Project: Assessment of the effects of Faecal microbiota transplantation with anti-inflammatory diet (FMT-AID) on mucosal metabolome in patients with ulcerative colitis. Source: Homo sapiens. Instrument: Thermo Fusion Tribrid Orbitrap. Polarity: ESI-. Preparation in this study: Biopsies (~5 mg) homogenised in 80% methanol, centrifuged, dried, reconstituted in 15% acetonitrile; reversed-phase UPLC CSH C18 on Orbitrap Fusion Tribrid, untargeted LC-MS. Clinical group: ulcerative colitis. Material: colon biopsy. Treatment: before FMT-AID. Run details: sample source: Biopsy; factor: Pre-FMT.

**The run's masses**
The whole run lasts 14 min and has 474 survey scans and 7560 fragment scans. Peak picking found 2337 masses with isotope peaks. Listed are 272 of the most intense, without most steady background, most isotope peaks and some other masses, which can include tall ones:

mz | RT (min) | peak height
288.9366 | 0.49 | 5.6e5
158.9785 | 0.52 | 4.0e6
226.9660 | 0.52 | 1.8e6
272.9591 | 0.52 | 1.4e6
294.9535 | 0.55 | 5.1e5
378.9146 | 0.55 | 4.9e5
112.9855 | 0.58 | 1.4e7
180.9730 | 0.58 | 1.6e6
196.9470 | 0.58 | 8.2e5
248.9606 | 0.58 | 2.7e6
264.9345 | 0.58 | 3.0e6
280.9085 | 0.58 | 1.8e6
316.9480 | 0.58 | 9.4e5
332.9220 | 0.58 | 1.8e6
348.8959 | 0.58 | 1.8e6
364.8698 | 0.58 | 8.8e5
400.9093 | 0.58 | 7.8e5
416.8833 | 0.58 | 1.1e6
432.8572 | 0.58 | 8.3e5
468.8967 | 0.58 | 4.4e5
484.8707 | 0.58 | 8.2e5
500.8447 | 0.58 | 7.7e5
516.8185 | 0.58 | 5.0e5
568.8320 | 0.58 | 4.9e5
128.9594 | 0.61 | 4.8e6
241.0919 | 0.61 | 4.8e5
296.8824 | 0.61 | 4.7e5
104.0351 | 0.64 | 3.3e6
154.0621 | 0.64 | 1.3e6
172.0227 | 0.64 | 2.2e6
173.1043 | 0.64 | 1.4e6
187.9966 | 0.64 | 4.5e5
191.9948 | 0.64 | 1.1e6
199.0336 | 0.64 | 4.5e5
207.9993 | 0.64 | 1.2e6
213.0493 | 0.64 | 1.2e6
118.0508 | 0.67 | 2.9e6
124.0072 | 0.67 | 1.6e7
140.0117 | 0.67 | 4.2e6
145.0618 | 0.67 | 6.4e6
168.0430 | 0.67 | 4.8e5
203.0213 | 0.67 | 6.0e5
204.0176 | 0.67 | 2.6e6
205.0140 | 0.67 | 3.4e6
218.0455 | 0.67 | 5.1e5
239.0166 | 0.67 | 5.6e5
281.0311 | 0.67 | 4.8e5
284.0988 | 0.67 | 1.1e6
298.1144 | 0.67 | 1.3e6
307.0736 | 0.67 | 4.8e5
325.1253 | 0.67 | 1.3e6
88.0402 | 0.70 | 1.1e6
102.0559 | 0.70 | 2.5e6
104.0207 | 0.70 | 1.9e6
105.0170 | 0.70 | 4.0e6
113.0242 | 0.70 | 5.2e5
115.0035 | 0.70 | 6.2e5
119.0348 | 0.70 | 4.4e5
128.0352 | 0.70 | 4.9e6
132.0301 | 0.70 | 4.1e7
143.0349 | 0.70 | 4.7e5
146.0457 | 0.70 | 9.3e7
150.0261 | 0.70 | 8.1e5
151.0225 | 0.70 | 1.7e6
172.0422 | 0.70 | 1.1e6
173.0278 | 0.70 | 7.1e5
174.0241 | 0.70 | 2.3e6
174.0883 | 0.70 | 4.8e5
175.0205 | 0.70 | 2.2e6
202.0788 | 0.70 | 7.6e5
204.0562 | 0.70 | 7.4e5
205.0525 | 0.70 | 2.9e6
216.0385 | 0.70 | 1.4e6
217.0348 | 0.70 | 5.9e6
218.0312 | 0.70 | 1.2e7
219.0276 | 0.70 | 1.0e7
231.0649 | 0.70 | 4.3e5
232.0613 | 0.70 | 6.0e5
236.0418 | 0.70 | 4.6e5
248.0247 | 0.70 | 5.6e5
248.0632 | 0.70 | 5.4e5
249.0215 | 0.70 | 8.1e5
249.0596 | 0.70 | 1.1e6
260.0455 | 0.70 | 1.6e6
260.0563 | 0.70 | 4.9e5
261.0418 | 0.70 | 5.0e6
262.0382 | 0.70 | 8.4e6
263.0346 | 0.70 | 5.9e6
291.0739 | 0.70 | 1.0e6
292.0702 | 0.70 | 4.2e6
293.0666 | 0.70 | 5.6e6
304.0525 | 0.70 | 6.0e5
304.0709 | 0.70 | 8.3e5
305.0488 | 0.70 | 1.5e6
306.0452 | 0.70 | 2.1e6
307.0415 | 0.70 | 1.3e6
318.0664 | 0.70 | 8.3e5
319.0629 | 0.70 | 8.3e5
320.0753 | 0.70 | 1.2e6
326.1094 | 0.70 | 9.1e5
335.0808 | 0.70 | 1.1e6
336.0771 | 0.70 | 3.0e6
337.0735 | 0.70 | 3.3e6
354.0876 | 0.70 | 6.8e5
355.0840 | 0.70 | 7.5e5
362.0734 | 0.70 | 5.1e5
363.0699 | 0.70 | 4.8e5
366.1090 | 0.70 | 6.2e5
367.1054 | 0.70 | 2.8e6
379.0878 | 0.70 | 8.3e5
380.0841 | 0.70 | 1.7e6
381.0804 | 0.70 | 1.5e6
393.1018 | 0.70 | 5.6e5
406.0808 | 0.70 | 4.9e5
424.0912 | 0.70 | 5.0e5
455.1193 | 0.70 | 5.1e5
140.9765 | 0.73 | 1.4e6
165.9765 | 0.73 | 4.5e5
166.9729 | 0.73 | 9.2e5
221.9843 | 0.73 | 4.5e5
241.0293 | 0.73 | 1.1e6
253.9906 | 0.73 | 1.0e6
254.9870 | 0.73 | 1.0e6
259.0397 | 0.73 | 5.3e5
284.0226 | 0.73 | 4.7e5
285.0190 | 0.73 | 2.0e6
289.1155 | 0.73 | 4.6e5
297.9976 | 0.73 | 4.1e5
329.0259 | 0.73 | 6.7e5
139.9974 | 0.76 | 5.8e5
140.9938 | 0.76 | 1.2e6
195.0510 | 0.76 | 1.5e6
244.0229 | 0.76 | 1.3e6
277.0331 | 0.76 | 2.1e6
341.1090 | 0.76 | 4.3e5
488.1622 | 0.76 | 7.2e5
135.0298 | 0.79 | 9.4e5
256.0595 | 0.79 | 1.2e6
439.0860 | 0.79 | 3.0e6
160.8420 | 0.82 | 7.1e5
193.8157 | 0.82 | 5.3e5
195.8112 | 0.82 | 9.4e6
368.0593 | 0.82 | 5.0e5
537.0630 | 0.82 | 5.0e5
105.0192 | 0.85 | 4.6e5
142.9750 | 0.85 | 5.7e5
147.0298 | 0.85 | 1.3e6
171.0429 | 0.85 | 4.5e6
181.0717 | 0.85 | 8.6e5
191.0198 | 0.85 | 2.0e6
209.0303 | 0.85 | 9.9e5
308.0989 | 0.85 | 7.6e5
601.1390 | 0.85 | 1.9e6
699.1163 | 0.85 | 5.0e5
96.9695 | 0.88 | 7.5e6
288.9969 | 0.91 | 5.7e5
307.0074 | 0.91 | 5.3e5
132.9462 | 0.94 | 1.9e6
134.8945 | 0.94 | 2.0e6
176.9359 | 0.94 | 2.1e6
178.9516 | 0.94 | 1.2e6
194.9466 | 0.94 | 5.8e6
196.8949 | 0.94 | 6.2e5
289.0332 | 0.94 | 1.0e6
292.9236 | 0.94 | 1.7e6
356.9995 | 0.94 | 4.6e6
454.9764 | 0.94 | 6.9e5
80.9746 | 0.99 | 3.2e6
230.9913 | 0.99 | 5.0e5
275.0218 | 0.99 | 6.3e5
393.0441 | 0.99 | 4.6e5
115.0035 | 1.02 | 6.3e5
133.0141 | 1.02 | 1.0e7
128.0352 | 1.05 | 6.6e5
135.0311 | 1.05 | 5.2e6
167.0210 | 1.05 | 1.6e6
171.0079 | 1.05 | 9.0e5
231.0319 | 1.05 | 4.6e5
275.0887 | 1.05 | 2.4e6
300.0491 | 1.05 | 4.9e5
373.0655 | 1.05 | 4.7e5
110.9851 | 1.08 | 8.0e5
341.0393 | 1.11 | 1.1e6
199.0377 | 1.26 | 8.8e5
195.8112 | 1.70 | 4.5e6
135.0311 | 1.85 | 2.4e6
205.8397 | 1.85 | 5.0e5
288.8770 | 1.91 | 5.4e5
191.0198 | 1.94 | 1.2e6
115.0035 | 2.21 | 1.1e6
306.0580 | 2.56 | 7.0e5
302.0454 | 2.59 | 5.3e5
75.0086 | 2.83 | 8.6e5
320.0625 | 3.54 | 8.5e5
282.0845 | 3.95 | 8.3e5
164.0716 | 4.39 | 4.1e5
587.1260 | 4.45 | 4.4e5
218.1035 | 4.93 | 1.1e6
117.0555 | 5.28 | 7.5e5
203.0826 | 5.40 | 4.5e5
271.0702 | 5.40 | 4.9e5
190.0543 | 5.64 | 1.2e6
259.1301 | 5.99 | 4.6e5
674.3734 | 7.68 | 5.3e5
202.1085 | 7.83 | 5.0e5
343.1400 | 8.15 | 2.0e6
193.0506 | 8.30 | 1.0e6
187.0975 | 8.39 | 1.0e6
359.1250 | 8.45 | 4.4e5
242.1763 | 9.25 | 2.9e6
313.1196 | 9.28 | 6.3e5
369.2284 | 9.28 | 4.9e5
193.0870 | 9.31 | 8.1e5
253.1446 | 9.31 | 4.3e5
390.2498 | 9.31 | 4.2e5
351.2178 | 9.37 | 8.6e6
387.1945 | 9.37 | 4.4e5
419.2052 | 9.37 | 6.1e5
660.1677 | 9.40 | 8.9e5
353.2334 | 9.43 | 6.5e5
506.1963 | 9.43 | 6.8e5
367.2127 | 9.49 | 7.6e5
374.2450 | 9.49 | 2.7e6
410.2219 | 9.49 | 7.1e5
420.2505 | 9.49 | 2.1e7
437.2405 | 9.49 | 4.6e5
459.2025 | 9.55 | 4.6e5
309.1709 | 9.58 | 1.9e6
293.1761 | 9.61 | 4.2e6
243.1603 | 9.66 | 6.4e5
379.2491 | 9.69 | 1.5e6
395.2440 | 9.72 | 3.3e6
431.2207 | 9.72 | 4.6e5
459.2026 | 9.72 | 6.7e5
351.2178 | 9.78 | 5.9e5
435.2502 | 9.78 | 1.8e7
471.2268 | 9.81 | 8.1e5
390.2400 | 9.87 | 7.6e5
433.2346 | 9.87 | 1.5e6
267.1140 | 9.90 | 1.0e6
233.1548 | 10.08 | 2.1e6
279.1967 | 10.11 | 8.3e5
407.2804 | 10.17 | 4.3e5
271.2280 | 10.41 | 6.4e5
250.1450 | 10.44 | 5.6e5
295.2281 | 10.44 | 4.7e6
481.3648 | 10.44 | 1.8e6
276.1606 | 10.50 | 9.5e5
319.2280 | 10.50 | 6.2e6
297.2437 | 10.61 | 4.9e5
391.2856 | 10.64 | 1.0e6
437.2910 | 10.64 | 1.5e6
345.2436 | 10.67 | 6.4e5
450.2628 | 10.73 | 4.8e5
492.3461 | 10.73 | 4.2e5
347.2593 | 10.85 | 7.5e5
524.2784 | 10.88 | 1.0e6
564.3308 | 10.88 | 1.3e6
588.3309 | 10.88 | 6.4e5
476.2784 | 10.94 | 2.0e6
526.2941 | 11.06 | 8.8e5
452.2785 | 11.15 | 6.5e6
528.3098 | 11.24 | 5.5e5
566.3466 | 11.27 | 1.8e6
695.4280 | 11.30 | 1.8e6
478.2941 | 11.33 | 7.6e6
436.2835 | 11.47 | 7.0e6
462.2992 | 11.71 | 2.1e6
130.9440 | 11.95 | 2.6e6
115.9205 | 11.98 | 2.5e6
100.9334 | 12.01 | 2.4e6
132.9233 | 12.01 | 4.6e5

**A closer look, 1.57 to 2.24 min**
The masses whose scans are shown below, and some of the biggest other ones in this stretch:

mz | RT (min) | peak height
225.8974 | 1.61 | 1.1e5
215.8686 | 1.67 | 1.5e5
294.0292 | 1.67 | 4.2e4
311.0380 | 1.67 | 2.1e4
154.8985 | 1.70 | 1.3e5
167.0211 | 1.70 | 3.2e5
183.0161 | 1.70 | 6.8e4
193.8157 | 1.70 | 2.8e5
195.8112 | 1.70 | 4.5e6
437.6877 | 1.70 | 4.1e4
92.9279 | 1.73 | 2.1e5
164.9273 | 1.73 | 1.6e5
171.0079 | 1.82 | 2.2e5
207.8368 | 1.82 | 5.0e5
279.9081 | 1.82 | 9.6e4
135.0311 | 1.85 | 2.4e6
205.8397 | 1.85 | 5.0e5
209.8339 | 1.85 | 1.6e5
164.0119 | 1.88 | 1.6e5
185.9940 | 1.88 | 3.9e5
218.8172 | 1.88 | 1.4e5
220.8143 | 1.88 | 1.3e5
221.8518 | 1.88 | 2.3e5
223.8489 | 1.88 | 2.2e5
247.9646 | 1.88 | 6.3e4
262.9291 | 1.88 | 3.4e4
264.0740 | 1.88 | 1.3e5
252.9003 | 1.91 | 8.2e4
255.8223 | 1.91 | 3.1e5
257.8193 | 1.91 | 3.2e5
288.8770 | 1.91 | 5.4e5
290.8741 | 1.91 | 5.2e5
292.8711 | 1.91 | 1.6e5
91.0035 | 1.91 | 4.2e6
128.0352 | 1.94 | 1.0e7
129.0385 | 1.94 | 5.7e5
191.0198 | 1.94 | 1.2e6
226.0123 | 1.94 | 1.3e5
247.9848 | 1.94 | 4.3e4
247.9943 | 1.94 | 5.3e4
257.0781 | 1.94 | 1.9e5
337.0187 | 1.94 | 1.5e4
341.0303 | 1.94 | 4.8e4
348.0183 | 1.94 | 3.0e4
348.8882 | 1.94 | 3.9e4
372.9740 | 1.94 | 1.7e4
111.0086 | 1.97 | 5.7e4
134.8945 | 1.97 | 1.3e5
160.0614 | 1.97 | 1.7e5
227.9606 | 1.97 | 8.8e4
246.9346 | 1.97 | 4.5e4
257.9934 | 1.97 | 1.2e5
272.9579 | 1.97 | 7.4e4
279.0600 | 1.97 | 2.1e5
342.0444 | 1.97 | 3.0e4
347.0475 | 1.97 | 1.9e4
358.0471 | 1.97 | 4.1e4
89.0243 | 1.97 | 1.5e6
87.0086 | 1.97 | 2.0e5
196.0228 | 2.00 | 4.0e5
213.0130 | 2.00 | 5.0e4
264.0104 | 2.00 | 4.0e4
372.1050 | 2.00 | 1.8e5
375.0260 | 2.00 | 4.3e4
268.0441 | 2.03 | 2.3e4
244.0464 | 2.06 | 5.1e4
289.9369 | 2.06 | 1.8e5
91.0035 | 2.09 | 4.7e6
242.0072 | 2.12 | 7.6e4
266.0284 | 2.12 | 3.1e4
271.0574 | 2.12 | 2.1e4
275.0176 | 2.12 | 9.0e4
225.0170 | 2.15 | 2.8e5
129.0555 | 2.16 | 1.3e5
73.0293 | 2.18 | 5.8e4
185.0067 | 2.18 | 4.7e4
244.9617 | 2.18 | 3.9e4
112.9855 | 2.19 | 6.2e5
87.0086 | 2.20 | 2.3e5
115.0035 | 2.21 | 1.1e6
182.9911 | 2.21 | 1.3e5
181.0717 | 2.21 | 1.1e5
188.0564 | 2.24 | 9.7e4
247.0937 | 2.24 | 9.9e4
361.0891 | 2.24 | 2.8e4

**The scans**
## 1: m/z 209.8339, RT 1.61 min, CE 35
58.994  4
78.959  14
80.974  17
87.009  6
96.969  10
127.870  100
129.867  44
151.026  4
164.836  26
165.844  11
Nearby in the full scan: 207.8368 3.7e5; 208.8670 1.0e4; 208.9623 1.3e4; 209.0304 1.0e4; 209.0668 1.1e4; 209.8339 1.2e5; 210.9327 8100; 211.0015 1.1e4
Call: Reads as inorganic or metal-containing ion. Confidence 0.80.

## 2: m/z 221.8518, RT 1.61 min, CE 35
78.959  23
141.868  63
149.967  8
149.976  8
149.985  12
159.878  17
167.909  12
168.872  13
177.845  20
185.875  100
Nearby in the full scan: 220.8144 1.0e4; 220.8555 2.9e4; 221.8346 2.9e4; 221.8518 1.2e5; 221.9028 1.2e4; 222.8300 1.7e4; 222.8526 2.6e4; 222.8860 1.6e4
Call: Reads as inorganic or metal-containing ion. Confidence 0.80.

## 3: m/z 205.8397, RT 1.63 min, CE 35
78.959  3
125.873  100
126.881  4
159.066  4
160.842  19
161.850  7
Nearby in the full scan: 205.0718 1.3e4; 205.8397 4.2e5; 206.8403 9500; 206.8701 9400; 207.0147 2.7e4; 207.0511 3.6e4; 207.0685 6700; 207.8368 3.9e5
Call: Reads as inorganic or metal-containing ion. Confidence 0.80.

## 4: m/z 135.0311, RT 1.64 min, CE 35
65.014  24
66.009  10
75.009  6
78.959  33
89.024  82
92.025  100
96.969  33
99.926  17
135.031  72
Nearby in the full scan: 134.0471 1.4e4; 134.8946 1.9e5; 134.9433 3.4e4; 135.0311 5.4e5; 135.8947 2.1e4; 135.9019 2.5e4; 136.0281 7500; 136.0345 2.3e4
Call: Composition C5H3N4O-; not identified further.

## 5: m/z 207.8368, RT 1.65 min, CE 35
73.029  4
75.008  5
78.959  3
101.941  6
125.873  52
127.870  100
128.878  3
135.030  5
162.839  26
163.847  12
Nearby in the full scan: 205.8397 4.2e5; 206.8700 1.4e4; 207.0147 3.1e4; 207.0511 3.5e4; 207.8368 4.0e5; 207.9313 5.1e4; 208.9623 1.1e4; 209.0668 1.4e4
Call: Reads as inorganic or metal-containing ion. Confidence 0.80.

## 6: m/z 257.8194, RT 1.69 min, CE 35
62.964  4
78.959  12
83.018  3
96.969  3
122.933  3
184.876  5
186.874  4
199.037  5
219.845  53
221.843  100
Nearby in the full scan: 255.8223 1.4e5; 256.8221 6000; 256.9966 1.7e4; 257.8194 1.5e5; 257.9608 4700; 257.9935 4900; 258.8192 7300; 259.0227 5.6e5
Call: Reads as inorganic or metal-containing ion. Confidence 0.80.

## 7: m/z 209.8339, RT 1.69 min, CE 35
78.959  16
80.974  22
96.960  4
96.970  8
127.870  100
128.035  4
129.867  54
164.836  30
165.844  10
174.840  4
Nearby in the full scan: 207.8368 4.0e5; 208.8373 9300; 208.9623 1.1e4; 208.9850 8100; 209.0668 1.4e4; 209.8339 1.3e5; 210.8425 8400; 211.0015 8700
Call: Reads as inorganic or metal-containing ion. Confidence 0.80.

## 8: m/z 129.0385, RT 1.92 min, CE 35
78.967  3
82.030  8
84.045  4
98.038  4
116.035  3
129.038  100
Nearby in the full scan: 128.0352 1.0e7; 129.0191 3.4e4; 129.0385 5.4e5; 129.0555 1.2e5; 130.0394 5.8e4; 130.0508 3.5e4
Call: Likely formula C5H7NO3 ([M-H]-, ion C5H6NO3-). The selected precursor is its M+1 isotope peak. Confidence 0.82.

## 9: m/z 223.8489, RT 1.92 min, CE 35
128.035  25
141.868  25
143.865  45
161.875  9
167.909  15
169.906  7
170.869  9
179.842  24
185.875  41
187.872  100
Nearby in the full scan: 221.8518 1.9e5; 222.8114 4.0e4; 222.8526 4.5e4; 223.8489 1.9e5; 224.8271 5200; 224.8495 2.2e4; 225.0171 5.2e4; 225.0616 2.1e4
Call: Reads as inorganic or metal-containing ion. Confidence 0.80.

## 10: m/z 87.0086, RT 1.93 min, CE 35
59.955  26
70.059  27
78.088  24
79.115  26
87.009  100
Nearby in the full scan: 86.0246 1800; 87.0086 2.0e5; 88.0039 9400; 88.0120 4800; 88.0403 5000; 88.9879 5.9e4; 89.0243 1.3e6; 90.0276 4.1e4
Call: Best ion formula, uncertain: C3H3O3-. This ion alone may not settle the call. Much of the strong signal is not assigned to this ion.

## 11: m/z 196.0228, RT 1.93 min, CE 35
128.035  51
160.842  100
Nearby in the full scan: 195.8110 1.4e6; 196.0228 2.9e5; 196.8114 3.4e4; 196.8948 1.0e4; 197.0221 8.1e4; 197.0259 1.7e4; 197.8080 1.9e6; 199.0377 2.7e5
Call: Composition C6H7NNaO5-; not identified further. This ion alone may not settle the call. Much of the strong signal is not assigned to this ion. The spectrum may be mixed.

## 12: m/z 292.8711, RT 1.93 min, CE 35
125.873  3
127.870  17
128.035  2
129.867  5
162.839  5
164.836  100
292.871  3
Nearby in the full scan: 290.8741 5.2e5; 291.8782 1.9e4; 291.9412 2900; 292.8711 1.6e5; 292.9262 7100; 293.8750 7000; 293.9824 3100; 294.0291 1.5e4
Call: Reads as inorganic or metal-containing ion. Confidence 0.80.

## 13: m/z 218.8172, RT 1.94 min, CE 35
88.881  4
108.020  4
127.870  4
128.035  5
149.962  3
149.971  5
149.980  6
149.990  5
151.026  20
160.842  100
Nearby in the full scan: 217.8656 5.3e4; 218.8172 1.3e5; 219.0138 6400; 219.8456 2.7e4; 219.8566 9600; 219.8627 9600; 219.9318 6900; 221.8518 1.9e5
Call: Reads as inorganic or metal-containing ion. Confidence 0.80.

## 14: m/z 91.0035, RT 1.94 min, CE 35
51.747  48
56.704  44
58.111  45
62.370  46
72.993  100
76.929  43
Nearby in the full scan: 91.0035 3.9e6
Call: Best ion formula, uncertain: C2H3O4-. A better scan would help confirm this. Much of the strong signal is not assigned to this ion.

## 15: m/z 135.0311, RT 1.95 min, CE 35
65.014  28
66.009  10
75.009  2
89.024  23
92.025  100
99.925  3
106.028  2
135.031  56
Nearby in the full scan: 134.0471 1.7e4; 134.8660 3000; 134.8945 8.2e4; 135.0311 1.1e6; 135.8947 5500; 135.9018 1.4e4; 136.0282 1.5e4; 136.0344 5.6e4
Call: Composition C5H3N4O-; not identified further. Confidence 0.99.
Assigned peaks:
  65.014 = C3HN2- loss of C2H2N2O
  92.025 = C4H2N3- loss of HNCO
  135.031 = C5H3N4O- precursor

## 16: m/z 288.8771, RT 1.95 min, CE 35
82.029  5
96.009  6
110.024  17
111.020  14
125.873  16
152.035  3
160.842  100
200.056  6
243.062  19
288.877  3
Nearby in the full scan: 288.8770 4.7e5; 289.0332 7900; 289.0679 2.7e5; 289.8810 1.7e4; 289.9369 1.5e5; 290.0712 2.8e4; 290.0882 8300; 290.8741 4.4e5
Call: Reads as inorganic or metal-containing ion. A better scan would help confirm this. Confidence 0.78.

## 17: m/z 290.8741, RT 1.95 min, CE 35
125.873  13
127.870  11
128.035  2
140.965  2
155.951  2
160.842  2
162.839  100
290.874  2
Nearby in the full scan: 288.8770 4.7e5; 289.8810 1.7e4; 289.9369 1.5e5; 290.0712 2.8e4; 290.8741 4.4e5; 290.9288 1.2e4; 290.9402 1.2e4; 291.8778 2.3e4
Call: Reads as inorganic or metal-containing ion. Confidence 0.80.

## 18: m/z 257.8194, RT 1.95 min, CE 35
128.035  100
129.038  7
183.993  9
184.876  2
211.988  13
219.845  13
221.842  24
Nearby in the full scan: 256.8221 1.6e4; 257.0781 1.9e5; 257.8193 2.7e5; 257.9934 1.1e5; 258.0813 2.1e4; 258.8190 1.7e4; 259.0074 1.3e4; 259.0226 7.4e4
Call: No confident formula. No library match. The spectrum may be mixed.

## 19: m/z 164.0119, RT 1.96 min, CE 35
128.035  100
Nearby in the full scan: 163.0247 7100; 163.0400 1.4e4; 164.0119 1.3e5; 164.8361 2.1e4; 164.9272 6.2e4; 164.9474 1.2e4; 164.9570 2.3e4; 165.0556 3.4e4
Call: Composition C5H7ClNO3-; not identified further. Confidence 0.99.
Assigned peaks:
  128.035 = C5H6NO3- loss of HCl
Structure candidates, most likely first:
  Pyroglutamic acid, O=C1CCC(C(=O)O)N1 as [M+Cl]- (28%)
  2-amino-5-chloro-5-oxopentanoic acid, NC(CCC(=O)Cl)C(=O)O as [M-H]- (14%)
  4-(carbonochloridoylamino)butanoic acid, O=C(O)CCCNC(=O)Cl as [M-H]- (6%)
  4-Oxoproline, O=C1CNC(C(=O)O)C1 as [M+Cl]- (3%)
  other (49%)

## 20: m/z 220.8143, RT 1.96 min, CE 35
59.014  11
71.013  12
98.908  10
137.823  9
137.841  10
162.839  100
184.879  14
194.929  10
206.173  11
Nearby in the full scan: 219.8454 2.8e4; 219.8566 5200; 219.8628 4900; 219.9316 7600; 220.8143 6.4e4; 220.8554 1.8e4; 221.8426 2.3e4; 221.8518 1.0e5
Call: No confident formula. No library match.

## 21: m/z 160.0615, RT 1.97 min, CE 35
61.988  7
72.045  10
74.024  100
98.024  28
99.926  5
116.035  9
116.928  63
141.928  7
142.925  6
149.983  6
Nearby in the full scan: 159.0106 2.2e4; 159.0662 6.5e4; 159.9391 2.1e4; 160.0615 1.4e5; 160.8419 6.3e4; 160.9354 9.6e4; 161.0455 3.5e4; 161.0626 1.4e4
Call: Tentatively N-acetyl-threonine, CC(=O)NC(C(=O)O)C(C)O (C6H11NO4, [M-H]-). Confidence 0.54. Likely class: Carboxylic acids and derivatives.
Assigned peaks:
  72.045 = C3H6NO- loss of C3H4O3
  74.024 = C2H4NO2- loss of C4H6O2
  98.024 = C4H4NO2- loss of C2H6O2
  116.035 = C4H6NO3- loss of C2H4O
Structure candidates for C6H11NO4 [M-H]-, most likely first:
  N-acetyl-threonine, CC(=O)NC(C(=O)O)C(C)O (54%)
  3-hydroxybutyroyl glycine, CC(O)CC(=O)NCC(=O)O (5%)
  other (41%)

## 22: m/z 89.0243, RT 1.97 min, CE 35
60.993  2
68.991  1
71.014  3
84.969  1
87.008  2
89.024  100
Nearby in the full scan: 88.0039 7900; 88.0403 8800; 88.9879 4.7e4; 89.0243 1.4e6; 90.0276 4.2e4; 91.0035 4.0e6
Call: Composition C3H5O3-; not identified further. Confidence 0.96.
Assigned peaks:
  60.993 = CHO3- loss of C2H4
  71.014 = C3H3O2- loss of H2O
  89.024 = C3H5O3- precursor

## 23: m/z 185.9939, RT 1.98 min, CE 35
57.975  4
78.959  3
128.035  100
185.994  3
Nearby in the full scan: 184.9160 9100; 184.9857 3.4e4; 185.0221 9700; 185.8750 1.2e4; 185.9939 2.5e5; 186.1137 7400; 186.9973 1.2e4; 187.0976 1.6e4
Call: Composition C5H6ClNNaO3-; not identified further. This ion alone may not settle the call. Confidence 0.97.
Assigned peaks:
  128.035 = C5H6NO3- loss of ClNa
  185.994 = C5H6ClNNaO3- precursor

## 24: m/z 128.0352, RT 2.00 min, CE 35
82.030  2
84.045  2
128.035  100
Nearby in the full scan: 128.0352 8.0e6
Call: Elutes with scan 19, and the two masses fit one molecule, C5H7NO3, as [M+Cl]- there and [M-H]- here. That would make the ion C5H6NO3-.
Assigned peaks:
  82.030 = C4H4NO- loss of CH2O2
  84.045 = C4H6NO- loss of CO2
  128.035 = C5H6NO3- precursor

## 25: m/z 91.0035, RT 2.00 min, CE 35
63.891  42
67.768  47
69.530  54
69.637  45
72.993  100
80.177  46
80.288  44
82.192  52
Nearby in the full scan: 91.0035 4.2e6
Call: Best ion formula, uncertain: C2H3O4-. A better scan would help confirm this. Much of the strong signal is not assigned to this ion.

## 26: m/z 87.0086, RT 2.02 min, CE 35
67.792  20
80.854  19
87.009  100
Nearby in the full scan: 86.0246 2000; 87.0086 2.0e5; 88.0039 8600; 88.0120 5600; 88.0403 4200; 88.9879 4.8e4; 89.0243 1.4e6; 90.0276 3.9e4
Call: Best ion formula, uncertain: C3H3O3-. A better scan would help confirm this.

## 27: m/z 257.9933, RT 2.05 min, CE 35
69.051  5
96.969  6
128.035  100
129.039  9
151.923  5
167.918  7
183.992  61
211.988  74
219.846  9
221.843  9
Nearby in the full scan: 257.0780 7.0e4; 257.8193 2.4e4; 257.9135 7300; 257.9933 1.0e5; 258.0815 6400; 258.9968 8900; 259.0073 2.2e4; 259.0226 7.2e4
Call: Mass differences fit CH2O2 to 211.988, C2H2O3 to 183.992. No confident formula. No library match.

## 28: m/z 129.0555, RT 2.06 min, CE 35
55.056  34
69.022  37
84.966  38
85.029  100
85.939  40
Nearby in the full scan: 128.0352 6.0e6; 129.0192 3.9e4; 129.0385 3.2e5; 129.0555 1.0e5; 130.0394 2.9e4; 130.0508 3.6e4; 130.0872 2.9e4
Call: Best ion formula, uncertain: C6H9O3-. Confidence 0.55. The spectrum may be mixed.
Assigned peaks:
  55.056 = C4H7- loss of C2H2O3
  85.029 = C4H5O2- loss of C2H4O
Structure candidates for C6H10O3 [M-H]-, most likely first:
  2-Oxohexanoic acid, CCCCC(=O)C(=O)O (28%)
  other (72%)

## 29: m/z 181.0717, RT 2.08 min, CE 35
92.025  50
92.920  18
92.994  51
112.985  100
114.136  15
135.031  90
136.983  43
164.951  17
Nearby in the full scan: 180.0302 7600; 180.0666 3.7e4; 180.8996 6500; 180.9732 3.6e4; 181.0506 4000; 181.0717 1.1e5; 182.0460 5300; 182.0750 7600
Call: Best ion formula, uncertain: C6H13O6-. A better scan would help confirm this. Much of the strong signal is not assigned to this ion.

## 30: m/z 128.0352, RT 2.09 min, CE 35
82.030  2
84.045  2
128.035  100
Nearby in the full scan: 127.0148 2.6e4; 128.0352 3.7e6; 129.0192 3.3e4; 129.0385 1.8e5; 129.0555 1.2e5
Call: Appears at about the same time as scan 19, and the two masses fit one molecule, C5H7NO3, as [M+Cl]- there and [M-H]- here. The ion is then C5H6NO3-.
Assigned peaks:
  82.030 = C4H4NO- loss of CH2O2
  84.045 = C4H6NO- loss of CO2
  128.035 = C5H6NO3- precursor

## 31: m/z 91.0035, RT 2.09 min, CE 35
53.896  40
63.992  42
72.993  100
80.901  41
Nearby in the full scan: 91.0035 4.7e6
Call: Best ion formula, uncertain: C2H3O4-. A better scan would help confirm this. Much of the strong signal is not assigned to this ion.

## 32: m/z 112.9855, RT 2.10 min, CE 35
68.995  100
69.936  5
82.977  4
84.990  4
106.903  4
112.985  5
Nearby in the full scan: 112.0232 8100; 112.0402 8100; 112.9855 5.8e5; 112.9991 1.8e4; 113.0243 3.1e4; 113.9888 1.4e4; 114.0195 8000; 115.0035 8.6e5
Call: Tentatively Trifluoroacetic acid, O=C(O)C(F)(F)F (C2HF3O2, [M-H]-). Confidence 0.60.
Assigned peaks:
  68.995 = CF3- loss of CO2
  84.990 = CF3O- loss of CO
  112.985 = C2F3O2- precursor
Structure candidates for C2HF3O2 [M-H]-, most likely first:
  Trifluoroacetic acid, O=C(O)C(F)(F)F (60%)
  other (40%)

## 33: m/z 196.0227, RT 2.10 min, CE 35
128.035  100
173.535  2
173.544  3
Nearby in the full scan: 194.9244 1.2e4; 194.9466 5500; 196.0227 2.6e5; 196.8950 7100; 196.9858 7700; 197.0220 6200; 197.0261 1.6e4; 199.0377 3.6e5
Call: Composition C6H7NNaO5-; not identified further. Confidence 0.95. Likely class: Carboxylic acids and derivatives. This ion alone may not settle the call.
Assigned peaks:
  128.035 = C5H6NO3- loss of CHNaO2

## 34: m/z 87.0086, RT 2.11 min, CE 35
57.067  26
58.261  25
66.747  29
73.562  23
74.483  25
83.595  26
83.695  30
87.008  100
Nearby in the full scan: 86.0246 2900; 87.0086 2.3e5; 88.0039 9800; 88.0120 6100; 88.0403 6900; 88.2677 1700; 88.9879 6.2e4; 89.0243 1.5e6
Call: Best ion formula, uncertain: C3H3O3-. A better scan would help confirm this. Much of the strong signal is not assigned to this ion.

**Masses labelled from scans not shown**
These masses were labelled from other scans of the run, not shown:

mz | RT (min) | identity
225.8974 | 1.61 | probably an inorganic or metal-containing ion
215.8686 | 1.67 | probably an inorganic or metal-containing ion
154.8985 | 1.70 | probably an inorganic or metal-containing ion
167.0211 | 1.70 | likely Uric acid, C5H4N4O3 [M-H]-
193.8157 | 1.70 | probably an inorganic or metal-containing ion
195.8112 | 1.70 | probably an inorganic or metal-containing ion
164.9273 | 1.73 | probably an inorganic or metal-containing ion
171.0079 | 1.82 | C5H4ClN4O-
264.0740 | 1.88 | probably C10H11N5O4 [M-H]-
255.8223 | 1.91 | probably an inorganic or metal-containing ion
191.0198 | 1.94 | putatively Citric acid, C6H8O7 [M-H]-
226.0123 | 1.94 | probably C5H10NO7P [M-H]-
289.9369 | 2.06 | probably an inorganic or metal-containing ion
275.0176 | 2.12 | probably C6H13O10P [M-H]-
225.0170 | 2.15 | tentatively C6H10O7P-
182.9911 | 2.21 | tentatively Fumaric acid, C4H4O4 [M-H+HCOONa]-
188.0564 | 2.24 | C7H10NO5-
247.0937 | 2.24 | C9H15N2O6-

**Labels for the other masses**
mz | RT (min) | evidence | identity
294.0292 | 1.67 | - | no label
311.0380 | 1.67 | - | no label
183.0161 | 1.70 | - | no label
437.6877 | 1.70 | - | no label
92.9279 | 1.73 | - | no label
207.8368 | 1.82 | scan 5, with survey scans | probably an isotope peak of 205.8397
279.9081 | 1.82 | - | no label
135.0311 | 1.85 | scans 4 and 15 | probably C5H3N4O-
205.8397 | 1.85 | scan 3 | probably an inorganic or metal-containing ion
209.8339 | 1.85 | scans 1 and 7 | probably an inorganic or metal-containing ion
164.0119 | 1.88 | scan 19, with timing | probably [M+Cl]- of the molecule that gives 128.0352 (C5H7NO3)
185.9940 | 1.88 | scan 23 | probably C5H6ClNNaO3-
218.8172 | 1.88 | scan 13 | probably an inorganic or metal-containing ion
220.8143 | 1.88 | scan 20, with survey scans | probably an isotope peak of 218.8172
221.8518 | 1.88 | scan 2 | probably an inorganic or metal-containing ion
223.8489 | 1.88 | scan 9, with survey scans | probably an isotope peak of 221.8518
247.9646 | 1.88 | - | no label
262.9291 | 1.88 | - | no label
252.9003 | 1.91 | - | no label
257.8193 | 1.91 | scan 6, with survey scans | probably an isotope peak of 255.8223
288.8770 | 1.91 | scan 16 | probably an inorganic or metal-containing ion
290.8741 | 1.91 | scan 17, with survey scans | probably an isotope peak of 288.8770
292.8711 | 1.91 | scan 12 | probably an inorganic or metal-containing ion
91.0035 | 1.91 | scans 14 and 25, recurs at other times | tentatively C2H3O4- (the spectrum may be mixed) (perhaps background, or a peak's tail)
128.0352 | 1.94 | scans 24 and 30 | C5H6NO3-, which with 164.0119, 196.0228, 257.0781 and 279.0600 fits [M-H]- of C5H7NO3
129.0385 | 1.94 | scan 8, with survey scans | probably an isotope peak of 128.0352
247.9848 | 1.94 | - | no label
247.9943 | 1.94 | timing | probably [M+Na-2H]- of the molecule that gives 226.0123 (C5H10NO7P)
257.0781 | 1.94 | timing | probably [2M-H]- of the molecule that gives 128.0352 (C5H7NO3)
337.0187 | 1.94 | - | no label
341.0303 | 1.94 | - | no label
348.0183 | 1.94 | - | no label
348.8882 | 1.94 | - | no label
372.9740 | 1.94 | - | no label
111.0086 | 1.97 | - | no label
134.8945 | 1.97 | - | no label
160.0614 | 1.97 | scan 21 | tentatively N-acetyl-threonine, C6H11NO4 [M-H]-
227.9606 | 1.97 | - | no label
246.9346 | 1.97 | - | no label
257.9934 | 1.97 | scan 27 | no label
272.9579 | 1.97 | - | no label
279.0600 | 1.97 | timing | probably [2M+Na-2H]- of the molecule that gives 128.0352 (C5H7NO3)
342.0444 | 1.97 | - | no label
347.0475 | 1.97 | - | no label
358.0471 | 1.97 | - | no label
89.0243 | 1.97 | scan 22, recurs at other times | C3H5O3- (perhaps background, or a peak's tail)
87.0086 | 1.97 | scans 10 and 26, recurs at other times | tentatively C3H3O3- (the spectrum may be mixed) (perhaps background, or a peak's tail)
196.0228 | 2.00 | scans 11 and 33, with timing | probably [M-H+HCOONa]- of the molecule that gives 128.0352 (C5H7NO3)
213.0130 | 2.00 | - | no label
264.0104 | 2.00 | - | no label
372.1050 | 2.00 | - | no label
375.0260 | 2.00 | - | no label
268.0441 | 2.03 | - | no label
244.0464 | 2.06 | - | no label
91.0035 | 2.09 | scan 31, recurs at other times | tentatively C2H3O4- (the spectrum may be mixed) (perhaps background, or a peak's tail)
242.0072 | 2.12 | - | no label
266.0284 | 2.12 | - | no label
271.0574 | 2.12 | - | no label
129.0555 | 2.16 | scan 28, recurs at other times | tentatively C6H9O3- (the spectrum may be mixed) (perhaps background, or a peak's tail)
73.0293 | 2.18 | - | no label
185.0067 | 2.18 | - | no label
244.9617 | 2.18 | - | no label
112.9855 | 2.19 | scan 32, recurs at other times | tentatively Trifluoroacetic acid, C2HF3O2 [M-H]-, usually a lab contaminant (perhaps background, or a peak's tail)
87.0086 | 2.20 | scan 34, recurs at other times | tentatively C3H3O3- (the spectrum may be mixed) (perhaps background, or a peak's tail)
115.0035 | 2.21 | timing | probably [M-H]- of the molecule that gives 182.9911 (tentatively Fumaric acid)
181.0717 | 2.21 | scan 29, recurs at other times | tentatively C6H13O6- (the spectrum may be mixed) (perhaps background, or a peak's tail)
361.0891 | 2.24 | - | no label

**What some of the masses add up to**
- At 1.94 min, 2 masses probably come from one molecule, C5H10NO7P: 226.0123 [M-H]- and 247.9943 [M+Na-2H]-.
- At 1.94 min, 5 masses probably come from one molecule, C5H7NO3: 128.0352 [M-H]-, 164.0119 [M+Cl]-, 196.0228 [M-H+HCOONa]-, 257.0781 [2M-H]- and 279.0600 [2M+Na-2H]-.
- At 2.21 min, 2 masses probably come from one molecule, tentatively Fumaric acid (C4H4O4): 182.9911 [M-H+HCOONa]- and 115.0035 [M-H]-.